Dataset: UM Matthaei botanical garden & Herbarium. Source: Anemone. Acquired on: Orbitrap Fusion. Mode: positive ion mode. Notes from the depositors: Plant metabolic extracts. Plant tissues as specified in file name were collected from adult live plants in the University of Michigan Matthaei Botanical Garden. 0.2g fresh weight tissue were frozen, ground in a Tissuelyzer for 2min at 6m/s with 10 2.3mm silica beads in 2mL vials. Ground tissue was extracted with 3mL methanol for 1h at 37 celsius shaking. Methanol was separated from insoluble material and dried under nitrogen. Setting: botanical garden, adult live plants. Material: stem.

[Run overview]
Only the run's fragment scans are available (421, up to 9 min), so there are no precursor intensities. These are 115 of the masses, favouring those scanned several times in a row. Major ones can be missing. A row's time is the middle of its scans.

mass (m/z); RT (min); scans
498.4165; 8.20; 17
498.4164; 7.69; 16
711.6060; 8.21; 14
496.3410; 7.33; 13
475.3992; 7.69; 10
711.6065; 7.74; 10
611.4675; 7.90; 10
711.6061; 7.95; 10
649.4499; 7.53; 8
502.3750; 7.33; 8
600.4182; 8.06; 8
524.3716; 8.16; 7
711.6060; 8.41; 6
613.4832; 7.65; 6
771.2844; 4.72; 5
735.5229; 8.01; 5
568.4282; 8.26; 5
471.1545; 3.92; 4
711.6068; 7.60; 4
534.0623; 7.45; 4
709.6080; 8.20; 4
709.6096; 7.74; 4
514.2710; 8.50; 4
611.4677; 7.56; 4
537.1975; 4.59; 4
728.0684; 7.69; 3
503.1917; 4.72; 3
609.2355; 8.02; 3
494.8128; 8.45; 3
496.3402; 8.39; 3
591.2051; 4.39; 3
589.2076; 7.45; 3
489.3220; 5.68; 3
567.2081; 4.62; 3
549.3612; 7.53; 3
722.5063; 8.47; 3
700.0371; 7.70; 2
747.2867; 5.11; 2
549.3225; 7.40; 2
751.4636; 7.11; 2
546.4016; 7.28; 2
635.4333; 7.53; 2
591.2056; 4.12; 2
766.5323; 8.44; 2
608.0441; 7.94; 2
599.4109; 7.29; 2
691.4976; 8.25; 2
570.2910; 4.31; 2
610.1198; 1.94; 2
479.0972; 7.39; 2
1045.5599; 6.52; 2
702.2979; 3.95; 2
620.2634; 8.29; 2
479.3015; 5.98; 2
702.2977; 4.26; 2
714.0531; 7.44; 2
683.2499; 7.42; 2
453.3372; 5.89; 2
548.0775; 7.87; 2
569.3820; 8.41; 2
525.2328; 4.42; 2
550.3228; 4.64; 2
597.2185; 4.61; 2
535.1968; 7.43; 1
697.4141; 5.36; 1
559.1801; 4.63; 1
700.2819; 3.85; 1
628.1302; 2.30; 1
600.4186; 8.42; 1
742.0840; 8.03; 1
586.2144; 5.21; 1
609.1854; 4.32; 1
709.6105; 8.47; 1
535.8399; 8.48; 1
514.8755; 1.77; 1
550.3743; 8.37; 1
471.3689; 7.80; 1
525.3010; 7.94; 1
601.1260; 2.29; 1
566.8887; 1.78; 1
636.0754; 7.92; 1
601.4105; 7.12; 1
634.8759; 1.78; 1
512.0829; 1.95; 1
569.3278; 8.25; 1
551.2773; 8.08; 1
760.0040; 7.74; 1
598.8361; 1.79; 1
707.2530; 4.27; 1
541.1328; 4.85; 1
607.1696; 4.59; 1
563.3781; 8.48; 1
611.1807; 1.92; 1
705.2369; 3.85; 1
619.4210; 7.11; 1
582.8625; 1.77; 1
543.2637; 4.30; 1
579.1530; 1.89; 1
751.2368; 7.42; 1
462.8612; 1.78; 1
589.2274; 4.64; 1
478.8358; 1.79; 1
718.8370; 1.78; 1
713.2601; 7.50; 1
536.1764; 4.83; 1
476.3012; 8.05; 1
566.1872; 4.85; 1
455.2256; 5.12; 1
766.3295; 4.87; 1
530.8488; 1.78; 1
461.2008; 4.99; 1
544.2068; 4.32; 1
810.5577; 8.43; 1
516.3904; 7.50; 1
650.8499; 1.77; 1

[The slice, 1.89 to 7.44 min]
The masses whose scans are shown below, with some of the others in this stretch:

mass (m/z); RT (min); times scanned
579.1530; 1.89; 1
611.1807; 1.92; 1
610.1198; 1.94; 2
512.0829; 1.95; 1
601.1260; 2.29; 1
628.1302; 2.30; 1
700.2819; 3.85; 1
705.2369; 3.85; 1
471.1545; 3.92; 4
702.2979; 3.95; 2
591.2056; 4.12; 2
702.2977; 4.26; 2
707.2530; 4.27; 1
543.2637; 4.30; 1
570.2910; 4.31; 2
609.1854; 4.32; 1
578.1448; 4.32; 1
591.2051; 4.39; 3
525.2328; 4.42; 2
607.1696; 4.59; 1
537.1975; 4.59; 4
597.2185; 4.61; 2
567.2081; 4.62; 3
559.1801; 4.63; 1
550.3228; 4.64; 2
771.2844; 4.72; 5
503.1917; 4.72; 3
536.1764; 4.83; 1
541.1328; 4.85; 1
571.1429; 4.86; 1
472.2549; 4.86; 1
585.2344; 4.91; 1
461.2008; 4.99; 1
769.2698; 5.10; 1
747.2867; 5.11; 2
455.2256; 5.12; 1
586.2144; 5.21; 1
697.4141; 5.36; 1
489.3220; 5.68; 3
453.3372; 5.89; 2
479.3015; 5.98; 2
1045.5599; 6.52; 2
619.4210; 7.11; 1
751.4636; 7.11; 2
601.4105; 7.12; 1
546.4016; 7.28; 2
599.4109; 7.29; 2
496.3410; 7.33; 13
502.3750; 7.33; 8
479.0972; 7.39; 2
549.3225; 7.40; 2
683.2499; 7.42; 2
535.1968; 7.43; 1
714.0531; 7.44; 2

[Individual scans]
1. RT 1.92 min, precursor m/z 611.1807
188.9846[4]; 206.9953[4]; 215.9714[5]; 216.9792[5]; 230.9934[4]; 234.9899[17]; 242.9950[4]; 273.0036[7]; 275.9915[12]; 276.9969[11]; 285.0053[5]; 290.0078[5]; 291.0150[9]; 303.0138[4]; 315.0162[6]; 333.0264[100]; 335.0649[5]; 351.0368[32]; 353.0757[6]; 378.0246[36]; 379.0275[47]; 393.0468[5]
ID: Ion formula probably C22H36NaO18+. Another ion of the same compound would help confirm this.
Peak formulas, by exact mass: 291.0150 C13H7O8+

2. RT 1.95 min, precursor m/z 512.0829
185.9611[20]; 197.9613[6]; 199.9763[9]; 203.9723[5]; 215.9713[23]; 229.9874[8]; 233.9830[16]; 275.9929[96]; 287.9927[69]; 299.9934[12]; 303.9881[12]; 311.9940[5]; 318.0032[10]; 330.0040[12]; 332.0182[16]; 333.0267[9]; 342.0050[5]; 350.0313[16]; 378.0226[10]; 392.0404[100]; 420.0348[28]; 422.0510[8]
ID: Precursor loses C6H10O5 to 350.0313, C6H12O6 to 332.0182. No confident formula. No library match.

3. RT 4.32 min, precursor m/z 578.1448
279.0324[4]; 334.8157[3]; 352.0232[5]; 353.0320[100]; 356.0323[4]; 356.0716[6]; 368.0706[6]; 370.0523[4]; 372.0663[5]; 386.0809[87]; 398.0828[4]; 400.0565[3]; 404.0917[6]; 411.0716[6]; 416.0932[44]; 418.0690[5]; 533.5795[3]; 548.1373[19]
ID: Precursor loses C6H10O5 to 416.0932. Formula candidates: C33H24NO9+ 0.49. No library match.

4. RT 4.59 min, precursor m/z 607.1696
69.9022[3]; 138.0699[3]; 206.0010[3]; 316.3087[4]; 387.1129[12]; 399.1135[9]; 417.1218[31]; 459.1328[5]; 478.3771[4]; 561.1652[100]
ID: Precursor loses CH2O2 to 561.1652. Formula candidates: C32H28N2NaO9+ 0.42; C34H27N2O9+ 0.23; C38H27N2O4S+ 0.17. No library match.

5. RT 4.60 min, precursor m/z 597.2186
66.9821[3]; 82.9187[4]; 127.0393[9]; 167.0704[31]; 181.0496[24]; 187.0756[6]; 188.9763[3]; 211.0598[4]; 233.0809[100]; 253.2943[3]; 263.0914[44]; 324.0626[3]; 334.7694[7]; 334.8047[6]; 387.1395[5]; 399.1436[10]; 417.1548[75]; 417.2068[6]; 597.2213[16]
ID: [M+H]+ of C28H36O14; a weak lead is COc1cc(C(=O)C2COC(c3cc(OC)c(OC4OC(CO)C(O)C(O)C4O)c(OC)c3)C2CO)cc(OC)c1O or something close to it. Class: Lignan glycosides.
Peak formulas, by exact mass: 597.2213 precursor; 417.2068 C27H29O4+; 417.1548 C22H25O8+ loss of C6H12O6; 399.1436 C22H23O7+ loss of C6H14O7; 263.0914 C14H15O5+; 233.0809 C13H13O4+; 187.0756 C12H11O2+; 181.0496 C9H9O4+; 167.0704 C9H11O3+; 127.0393 C6H7O3+

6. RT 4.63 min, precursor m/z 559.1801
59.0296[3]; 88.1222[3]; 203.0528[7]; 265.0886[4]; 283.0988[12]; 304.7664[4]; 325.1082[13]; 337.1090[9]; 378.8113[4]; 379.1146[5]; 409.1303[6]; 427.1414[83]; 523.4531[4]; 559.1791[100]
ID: Ion formula probably C26H32NaO12+. A better scan would help confirm this.
Peak formulas, by exact mass: 559.1791 precursor; 427.1414 C23H23O8+; 379.1146 C20H20NaO6+ loss of C6H12O6; 337.1090 C20H17O5+; 325.1082 C19H17O5+; 265.0886 C8H18NaO8+; 203.0528 C6H12NaO6+

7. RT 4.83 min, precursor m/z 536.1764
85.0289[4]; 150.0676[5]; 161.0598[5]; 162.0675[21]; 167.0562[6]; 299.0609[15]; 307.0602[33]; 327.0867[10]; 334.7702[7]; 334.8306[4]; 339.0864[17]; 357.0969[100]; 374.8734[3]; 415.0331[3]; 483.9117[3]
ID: Ion formula probably C25H30NO12+.
Peak formulas, by exact mass: 357.0969 C19H17O7+ loss of C6H13NO5; 339.0864 C19H15O6+ loss of C6H15NO6; 327.0867 C18H15O6+; 299.0609 C9H15O11+; 167.0562 C5H11O6+; 162.0675 C10H10O2+•; 161.0598 C10H9O2+; 85.0289 C4H5O2+

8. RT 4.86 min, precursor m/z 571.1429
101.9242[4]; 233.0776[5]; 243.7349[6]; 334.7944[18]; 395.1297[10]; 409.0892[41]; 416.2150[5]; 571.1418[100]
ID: Ion formula probably C26H28NaO13+.
Peak formulas, by exact mass: 571.1418 precursor; 409.0892 C20H18NaO8+ loss of C6H10O5; 233.0776 C11H14NaO4+

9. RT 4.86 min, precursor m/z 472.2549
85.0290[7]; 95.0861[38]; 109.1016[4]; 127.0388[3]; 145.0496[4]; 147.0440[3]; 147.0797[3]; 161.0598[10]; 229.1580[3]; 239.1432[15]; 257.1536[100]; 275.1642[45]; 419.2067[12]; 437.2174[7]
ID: Ion formula probably C23H38NO9+.
Peak formulas, by exact mass: 437.2174 C23H33O8+ loss of H2O + NH3; 419.2067 C23H31O7+ loss of 2 H2O + NH3; 275.1642 C17H23O3+ loss of C6H15NO6; 257.1536 C17H21O2+; 239.1432 C17H19O+; 161.0598 C10H9O2+; 145.0496 C6H9O4+; 95.0861 C7H11+; 85.0290 C4H5O2+

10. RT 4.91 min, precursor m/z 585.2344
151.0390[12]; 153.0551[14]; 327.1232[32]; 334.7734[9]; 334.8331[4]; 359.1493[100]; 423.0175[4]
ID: Likely formula C31H36O11 ([M+H]+, ion C31H37O11+).
Peak formulas, by exact mass: 359.1493 C20H23O6+; 327.1232 C19H19O5+; 153.0551 C8H9O3+; 151.0390 C8H7O3+

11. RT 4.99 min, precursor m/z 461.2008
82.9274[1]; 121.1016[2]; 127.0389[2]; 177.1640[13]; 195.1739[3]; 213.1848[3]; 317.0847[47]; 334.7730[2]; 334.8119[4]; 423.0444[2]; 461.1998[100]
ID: Formula candidates: C19H34NaO11+ 0.19. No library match.

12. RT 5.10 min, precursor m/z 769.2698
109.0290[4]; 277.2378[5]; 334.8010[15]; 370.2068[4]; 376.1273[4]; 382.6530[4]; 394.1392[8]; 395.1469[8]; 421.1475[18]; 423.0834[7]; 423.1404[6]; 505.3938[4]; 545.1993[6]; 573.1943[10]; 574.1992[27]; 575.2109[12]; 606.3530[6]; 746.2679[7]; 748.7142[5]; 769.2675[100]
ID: Likely formula C37H46O16 ([M+Na]+, ion C37H46NaO16+). A better scan would help confirm this.
Peak formulas, by exact mass: 769.2675 precursor; 545.1993 C26H34NaO11+; 423.1404 C22H24NaO7+; 421.1475 C19H26NaO9+; 395.1469 C21H24NaO6+; 394.1392 C21H23NaO6+•; 376.1273 C21H21NaO5+•; 277.2378 C15H33O4+; 109.0290 C6H5O2+

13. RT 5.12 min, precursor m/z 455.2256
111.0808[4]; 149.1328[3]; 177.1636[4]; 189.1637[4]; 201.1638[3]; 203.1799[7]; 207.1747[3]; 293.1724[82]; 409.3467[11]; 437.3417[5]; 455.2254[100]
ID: Ion formula probably C21H36NaO9+.
Peak formulas, by exact mass: 455.2254 precursor; 293.1724 C15H26NaO4+ loss of C6H10O5; 203.1799 C15H23+; 189.1637 C14H21+; 177.1636 C13H21+; 149.1328 C11H17+; 111.0808 C7H11O+

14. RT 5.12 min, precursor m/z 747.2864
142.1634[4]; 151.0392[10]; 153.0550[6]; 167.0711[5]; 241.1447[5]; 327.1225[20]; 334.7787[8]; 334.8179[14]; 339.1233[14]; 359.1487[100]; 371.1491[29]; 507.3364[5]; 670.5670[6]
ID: Comes out with scan 12, and together they fit one molecule, C37H46O16, as [M+Na]+ there and [M+H]+ here. So this ion is probably C37H47O16+.
Peak formulas, by exact mass: 371.1491 C21H23O6+; 359.1487 C20H23O6+; 339.1233 C20H19O5+; 327.1225 C19H19O5+; 241.1447 C13H21O4+; 167.0711 C9H11O3+; 153.0550 C8H9O3+; 151.0392 C8H7O3+
Structure candidates for C37H46O16 [M+H]+, most likely first: COc1cc(C(O)C(CO)Oc2c(OC)cc(C3Oc4c(OC)cc(C=CCO)cc4C3COC3OC(CO)C(O)C(O)C3O)cc2OC)ccc1O (0.20); other (0.80)

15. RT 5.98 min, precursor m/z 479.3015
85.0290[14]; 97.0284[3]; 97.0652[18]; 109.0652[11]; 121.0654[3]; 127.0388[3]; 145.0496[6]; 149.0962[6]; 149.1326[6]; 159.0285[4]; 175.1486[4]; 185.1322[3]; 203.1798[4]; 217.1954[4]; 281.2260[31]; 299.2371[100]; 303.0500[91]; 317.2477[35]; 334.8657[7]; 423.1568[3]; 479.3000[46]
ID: Likely formula C27H42O7 ([M+H]+, ion C27H43O7+). Class: Steroids and steroid derivatives.
Peak formulas, by exact mass: 479.3000 precursor; 317.2477 C21H33O2+ loss of C6H10O5; 299.2371 C21H31O+ loss of C6H12O6; 281.2260 C21H29+ loss of C6H14O7; 203.1798 C15H23+; 175.1486 C13H19+; 159.0285 C6H7O5+; 149.1326 C11H17+; 149.0962 C10H13O+; 145.0496 C6H9O4+; 109.0652 C7H9O+; 97.0652 C6H9O+; 85.0290 C4H5O2+

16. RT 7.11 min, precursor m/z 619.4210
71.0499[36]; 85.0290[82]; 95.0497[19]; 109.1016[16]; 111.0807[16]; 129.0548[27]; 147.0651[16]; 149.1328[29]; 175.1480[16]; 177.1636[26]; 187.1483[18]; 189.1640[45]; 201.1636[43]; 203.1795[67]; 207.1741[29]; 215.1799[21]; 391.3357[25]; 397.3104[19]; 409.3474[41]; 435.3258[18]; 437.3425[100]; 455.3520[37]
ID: [M+H]+ of C36H58O8; a weak lead is CC1OC(OC2CCC3(C)C(CCC4(C)C3CC=C3C5CC(C)(C)CCC5(C(=O)O)CCC34C)C2(C)CO)C(O)C(O)C1O or something close to it. Class: Prenol lipids.
Peak formulas, by exact mass: 455.3520 C30H47O3+ loss of C6H12O5; 437.3425 C30H45O2+ loss of C6H14O6; 409.3474 C29H45O+; 397.3104 C27H41O2+; 391.3357 C29H43+; 215.1799 C16H23+; 207.1741 C14H23O+; 203.1795 C15H23+; 201.1636 C15H21+; 189.1640 C14H21+; 187.1483 C14H19+; 177.1636 C13H21+; 175.1480 C13H19+; 149.1328 C11H17+; 147.0651 C6H11O4+; 129.0548 C6H9O3+; 111.0807 C7H11O+; 109.1016 C8H13+; 95.0497 C6H7O+; 85.0290 C4H5O2+; 71.0499 C4H7O+
Structure candidates for C36H58O8 [M+H]+, most likely first: CC1OC(OC2CCC3(C)C(CCC4(C)C3CC=C3C5CC(C)(C)CCC5(C(=O)O)CCC34C)C2(C)CO)C(O)C(O)C1O (0.08); CC1OC(OC(=O)C23CCC(C)(C)CC2C2=CCC4C5(C)CCC(O)C(C)(CO)C5CCC4(C)C2(C)CC3)C(O)C(O)C1O (in silico) (0.06); CC(O)C(O)C(O)C(O)C1OCC2(C)C(CCC3(C)C2CCC2(C)C3CC=C3C4CC(C)(C)CCC4(C(=O)O)CCC32C)O1 (0.05); other (0.81)

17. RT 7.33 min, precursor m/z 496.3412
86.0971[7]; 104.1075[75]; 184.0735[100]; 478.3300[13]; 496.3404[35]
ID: Lipid: LPC 16:0 (C24H50NO7P, [M+H]+). Branching and the place of the chain on the backbone are not determined.
Peak formulas, by exact mass: 496.3404 precursor; 478.3300 C24H49NO6P+ loss of H2O; 184.0735 C5H15NO4P+; 104.1075 C5H14NO+; 86.0971 C5H12N+

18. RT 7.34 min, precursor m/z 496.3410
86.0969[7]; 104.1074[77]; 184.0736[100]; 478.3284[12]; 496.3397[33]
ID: lysophosphatidylcholine; LPC 16:0; C24H50NO7P; [M+H]+.
Peak formulas, by exact mass: 496.3397 precursor; 478.3284 C24H49NO6P+ loss of H2O; 184.0736 C5H15NO4P+; 104.1074 C5H14NO+; 86.0969 C5H12N+

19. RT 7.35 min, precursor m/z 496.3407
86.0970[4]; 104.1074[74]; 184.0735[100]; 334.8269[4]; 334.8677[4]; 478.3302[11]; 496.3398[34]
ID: Level 3: LPC 16:0 | C24H50NO7P | [M+H]+.
Peak formulas, by exact mass: 496.3398 precursor; 478.3302 C24H49NO6P+ loss of H2O; 184.0735 C5H15NO4P+; 104.1074 C5H14NO+; 86.0970 C5H12N+

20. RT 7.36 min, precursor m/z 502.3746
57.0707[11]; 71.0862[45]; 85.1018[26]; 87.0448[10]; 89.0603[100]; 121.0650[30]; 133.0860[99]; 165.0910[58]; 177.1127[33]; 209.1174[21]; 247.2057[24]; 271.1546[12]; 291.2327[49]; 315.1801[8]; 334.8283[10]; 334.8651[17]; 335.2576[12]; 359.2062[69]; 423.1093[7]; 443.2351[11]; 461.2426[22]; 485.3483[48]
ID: Likely formula C27H48O7 ([M+NH4]+, ion C27H52NO7+).
Peak formulas, by exact mass: 485.3483 C27H49O7+ loss of NH3; 359.2062 C18H31O7+ loss of C9H21N; 315.1801 C16H27O6+ loss of C11H25NO; 271.1546 C14H23O5+; 247.2057 C17H27O+; 209.1174 C12H17O3+; 165.0910 C10H13O2+; 121.0650 C8H9O+; 87.0448 C4H7O2+; 85.1018 C6H13+; 71.0862 C5H11+; 57.0707 C4H9+
Structure candidates for C27H48O7 [M+NH4]+, most likely first: CCCCCCC(C)(C)c1ccc(OCCOCCOCCOCCOCCOCCO)cc1 (0.21); CCCCCCCCCc1ccc(OCCOCCOCCOCCOCCOCCO)cc1 (0.14); other (0.65)

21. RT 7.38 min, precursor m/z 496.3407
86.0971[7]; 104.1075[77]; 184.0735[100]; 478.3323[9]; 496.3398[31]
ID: Lipid: LPC 16:0 (C24H50NO7P, [M+H]+).
Peak formulas, by exact mass: 496.3398 precursor; 184.0735 C5H15NO4P+; 104.1075 C5H14NO+; 86.0971 C5H12N+

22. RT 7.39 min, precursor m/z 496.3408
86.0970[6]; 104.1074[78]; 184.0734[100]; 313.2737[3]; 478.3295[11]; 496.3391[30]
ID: lysophosphatidylcholine; LPC 16:0; C24H50NO7P; [M+H]+.
Peak formulas, by exact mass: 496.3391 precursor; 478.3295 C24H49NO6P+ loss of H2O; 184.0734 C5H15NO4P+; 104.1074 C5H14NO+; 86.0970 C5H12N+

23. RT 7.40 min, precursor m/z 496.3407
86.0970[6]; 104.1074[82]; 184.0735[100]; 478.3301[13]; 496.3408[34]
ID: Lipid: LPC 16:0 (C24H50NO7P, [M+H]+).
Peak formulas, by exact mass: 496.3408 precursor; 478.3301 C24H49NO6P+ loss of H2O; 184.0735 C5H15NO4P+; 104.1074 C5H14NO+; 86.0970 C5H12N+

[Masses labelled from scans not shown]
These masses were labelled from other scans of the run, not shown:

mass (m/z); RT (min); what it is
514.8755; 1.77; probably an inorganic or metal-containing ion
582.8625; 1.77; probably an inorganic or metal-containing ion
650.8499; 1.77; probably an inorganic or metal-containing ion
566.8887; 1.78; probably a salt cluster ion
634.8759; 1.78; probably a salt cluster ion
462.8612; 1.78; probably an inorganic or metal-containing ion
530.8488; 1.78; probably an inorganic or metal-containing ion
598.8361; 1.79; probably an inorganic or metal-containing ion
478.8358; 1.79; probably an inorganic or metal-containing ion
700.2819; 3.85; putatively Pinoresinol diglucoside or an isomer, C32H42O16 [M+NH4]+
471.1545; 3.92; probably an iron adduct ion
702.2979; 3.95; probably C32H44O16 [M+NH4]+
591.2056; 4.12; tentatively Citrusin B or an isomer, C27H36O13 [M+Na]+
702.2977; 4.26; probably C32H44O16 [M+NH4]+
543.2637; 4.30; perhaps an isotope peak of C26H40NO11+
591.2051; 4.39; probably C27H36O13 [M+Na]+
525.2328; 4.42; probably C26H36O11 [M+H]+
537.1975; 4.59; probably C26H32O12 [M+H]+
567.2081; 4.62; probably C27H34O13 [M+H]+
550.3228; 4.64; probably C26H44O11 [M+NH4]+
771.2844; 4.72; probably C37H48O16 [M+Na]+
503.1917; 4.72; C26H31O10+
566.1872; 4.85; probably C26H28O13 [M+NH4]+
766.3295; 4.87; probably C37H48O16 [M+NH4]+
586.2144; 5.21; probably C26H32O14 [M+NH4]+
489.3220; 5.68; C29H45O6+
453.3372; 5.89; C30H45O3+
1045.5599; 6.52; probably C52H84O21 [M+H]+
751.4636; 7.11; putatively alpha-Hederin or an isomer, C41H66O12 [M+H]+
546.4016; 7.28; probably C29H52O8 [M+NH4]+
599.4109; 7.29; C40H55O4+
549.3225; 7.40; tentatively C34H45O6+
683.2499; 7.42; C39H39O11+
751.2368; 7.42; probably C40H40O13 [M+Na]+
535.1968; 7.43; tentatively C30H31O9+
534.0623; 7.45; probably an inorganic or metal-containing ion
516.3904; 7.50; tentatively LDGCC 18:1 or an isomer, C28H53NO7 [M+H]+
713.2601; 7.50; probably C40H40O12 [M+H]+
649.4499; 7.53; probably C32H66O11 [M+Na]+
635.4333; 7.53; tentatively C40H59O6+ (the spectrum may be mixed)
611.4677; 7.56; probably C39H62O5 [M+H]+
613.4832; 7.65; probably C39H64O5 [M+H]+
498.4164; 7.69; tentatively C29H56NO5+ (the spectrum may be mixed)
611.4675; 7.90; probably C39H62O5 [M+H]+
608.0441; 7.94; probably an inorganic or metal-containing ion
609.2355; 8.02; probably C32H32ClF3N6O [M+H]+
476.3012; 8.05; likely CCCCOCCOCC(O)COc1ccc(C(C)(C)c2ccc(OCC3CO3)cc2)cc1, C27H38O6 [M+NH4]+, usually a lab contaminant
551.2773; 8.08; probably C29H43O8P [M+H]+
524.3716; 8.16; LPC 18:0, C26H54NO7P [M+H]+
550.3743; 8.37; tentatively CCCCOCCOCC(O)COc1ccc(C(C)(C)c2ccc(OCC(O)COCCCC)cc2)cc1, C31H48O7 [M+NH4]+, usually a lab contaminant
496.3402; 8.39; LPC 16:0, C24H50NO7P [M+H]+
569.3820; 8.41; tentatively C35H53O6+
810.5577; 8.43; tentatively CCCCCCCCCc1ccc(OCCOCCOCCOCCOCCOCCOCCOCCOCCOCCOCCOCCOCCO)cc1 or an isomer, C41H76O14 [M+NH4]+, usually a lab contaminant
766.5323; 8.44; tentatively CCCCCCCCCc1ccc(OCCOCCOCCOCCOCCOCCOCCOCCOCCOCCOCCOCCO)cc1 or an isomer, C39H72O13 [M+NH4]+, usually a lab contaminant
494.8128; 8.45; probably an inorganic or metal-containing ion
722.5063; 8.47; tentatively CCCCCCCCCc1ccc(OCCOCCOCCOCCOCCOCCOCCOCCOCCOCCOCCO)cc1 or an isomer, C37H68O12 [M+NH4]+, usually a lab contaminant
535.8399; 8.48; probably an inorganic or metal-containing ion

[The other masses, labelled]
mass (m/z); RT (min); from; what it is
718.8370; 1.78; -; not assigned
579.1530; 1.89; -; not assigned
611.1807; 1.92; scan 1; tentatively C22H36NaO18+
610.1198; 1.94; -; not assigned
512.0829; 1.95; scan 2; not assigned
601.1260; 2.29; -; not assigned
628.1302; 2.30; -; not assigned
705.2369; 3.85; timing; probably [M+Na]+ of the molecule that gives 700.2819 (putatively Pinoresinol diglucoside or an isomer)
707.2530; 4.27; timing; probably [M+Na]+ of the molecule that gives 702.2977 (C32H44O16)
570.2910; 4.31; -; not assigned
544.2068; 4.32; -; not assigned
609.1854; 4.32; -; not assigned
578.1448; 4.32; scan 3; not assigned
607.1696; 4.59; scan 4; not assigned
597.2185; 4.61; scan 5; tentatively COc1cc(C(=O)C2COC(c3cc(OC)c(OC4OC(CO)C(O)C(O)C4O)c(OC)c3)C2CO)cc(OC)c1O or an isomer, C28H36O14 [M+H]+
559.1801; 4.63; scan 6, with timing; probably [M+Na]+ of the molecule that gives 537.1975 (C26H32O12)
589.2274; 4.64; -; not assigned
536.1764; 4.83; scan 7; tentatively C25H30NO12+
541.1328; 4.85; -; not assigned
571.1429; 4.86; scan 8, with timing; probably [M+Na]+ of the molecule that gives 566.1872 (C26H28O13)
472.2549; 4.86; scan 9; tentatively C23H38NO9+
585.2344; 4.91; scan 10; probably C31H36O11 [M+H]+
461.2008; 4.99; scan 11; not assigned
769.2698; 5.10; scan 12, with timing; probably [M+Na]+ of the molecule that gives 747.2867 (C37H46O16)
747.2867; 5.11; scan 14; probably C37H46O16 [M+H]+
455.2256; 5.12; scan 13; tentatively C21H36NaO9+
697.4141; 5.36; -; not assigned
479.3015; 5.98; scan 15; probably C27H42O7 [M+H]+
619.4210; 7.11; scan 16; tentatively CC1OC(OC2CCC3(C)C(CCC4(C)C3CC=C3C5CC(C)(C)CCC5(C(=O)O)CCC34C)C2(C)CO)C(O)C(O)C1O or an isomer, C36H58O8 [M+H]+
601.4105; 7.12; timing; probably [M+H-H2O]+ of the molecule that gives 619.4210 (C36H58O8)
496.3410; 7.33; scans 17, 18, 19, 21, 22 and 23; LPC 16:0, C24H50NO7P [M+H]+
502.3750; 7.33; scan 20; probably C27H48O7 [M+NH4]+
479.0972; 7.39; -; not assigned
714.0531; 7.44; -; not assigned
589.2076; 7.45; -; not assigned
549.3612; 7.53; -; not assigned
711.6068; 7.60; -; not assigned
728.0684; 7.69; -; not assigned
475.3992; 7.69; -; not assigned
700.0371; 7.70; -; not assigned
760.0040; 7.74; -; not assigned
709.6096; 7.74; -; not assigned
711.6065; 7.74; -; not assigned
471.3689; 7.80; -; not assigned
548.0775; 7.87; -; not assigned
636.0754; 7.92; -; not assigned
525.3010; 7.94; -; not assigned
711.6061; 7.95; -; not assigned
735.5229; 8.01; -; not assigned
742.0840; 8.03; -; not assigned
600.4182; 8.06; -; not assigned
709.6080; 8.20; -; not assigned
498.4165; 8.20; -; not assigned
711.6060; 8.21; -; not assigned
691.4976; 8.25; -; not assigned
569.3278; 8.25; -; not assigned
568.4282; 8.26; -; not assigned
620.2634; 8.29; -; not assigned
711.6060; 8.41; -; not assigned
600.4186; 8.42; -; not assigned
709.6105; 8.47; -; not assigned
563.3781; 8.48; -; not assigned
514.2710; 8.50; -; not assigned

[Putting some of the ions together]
- At 3.85 min, 2 masses probably come from one molecule, putatively Pinoresinol diglucoside or an isomer (C32H42O16): 700.2819 [M+NH4]+ and 705.2369 [M+Na]+.
- At 4.26 min, 2 masses probably come from one molecule, C32H44O16: 702.2977 [M+NH4]+ and 707.2530 [M+Na]+.
- At 4.59 min, 2 masses probably come from one molecule, C26H32O12: 537.1975 [M+H]+ and 559.1801 [M+Na]+.
- At 4.85 min, 2 masses probably come from one molecule, C26H28O13: 566.1872 [M+NH4]+ and 571.1429 [M+Na]+.
- At 5.11 min, 2 masses probably come from one molecule, C37H46O16: 747.2867 [M+H]+ and 769.2698 [M+Na]+.
- At 7.11 min, 2 masses probably come from one molecule, tentatively CC1OC(OC2CCC3(C)C(CCC4(C)C3CC=C3C5CC(C)(C)CCC5(C(=O)O)CCC34C)C2(C)CO)C(O)C(O)C1O or an isomer (C36H58O8): 619.4210 [M+H]+ and 601.4105 [M+H-H2O]+.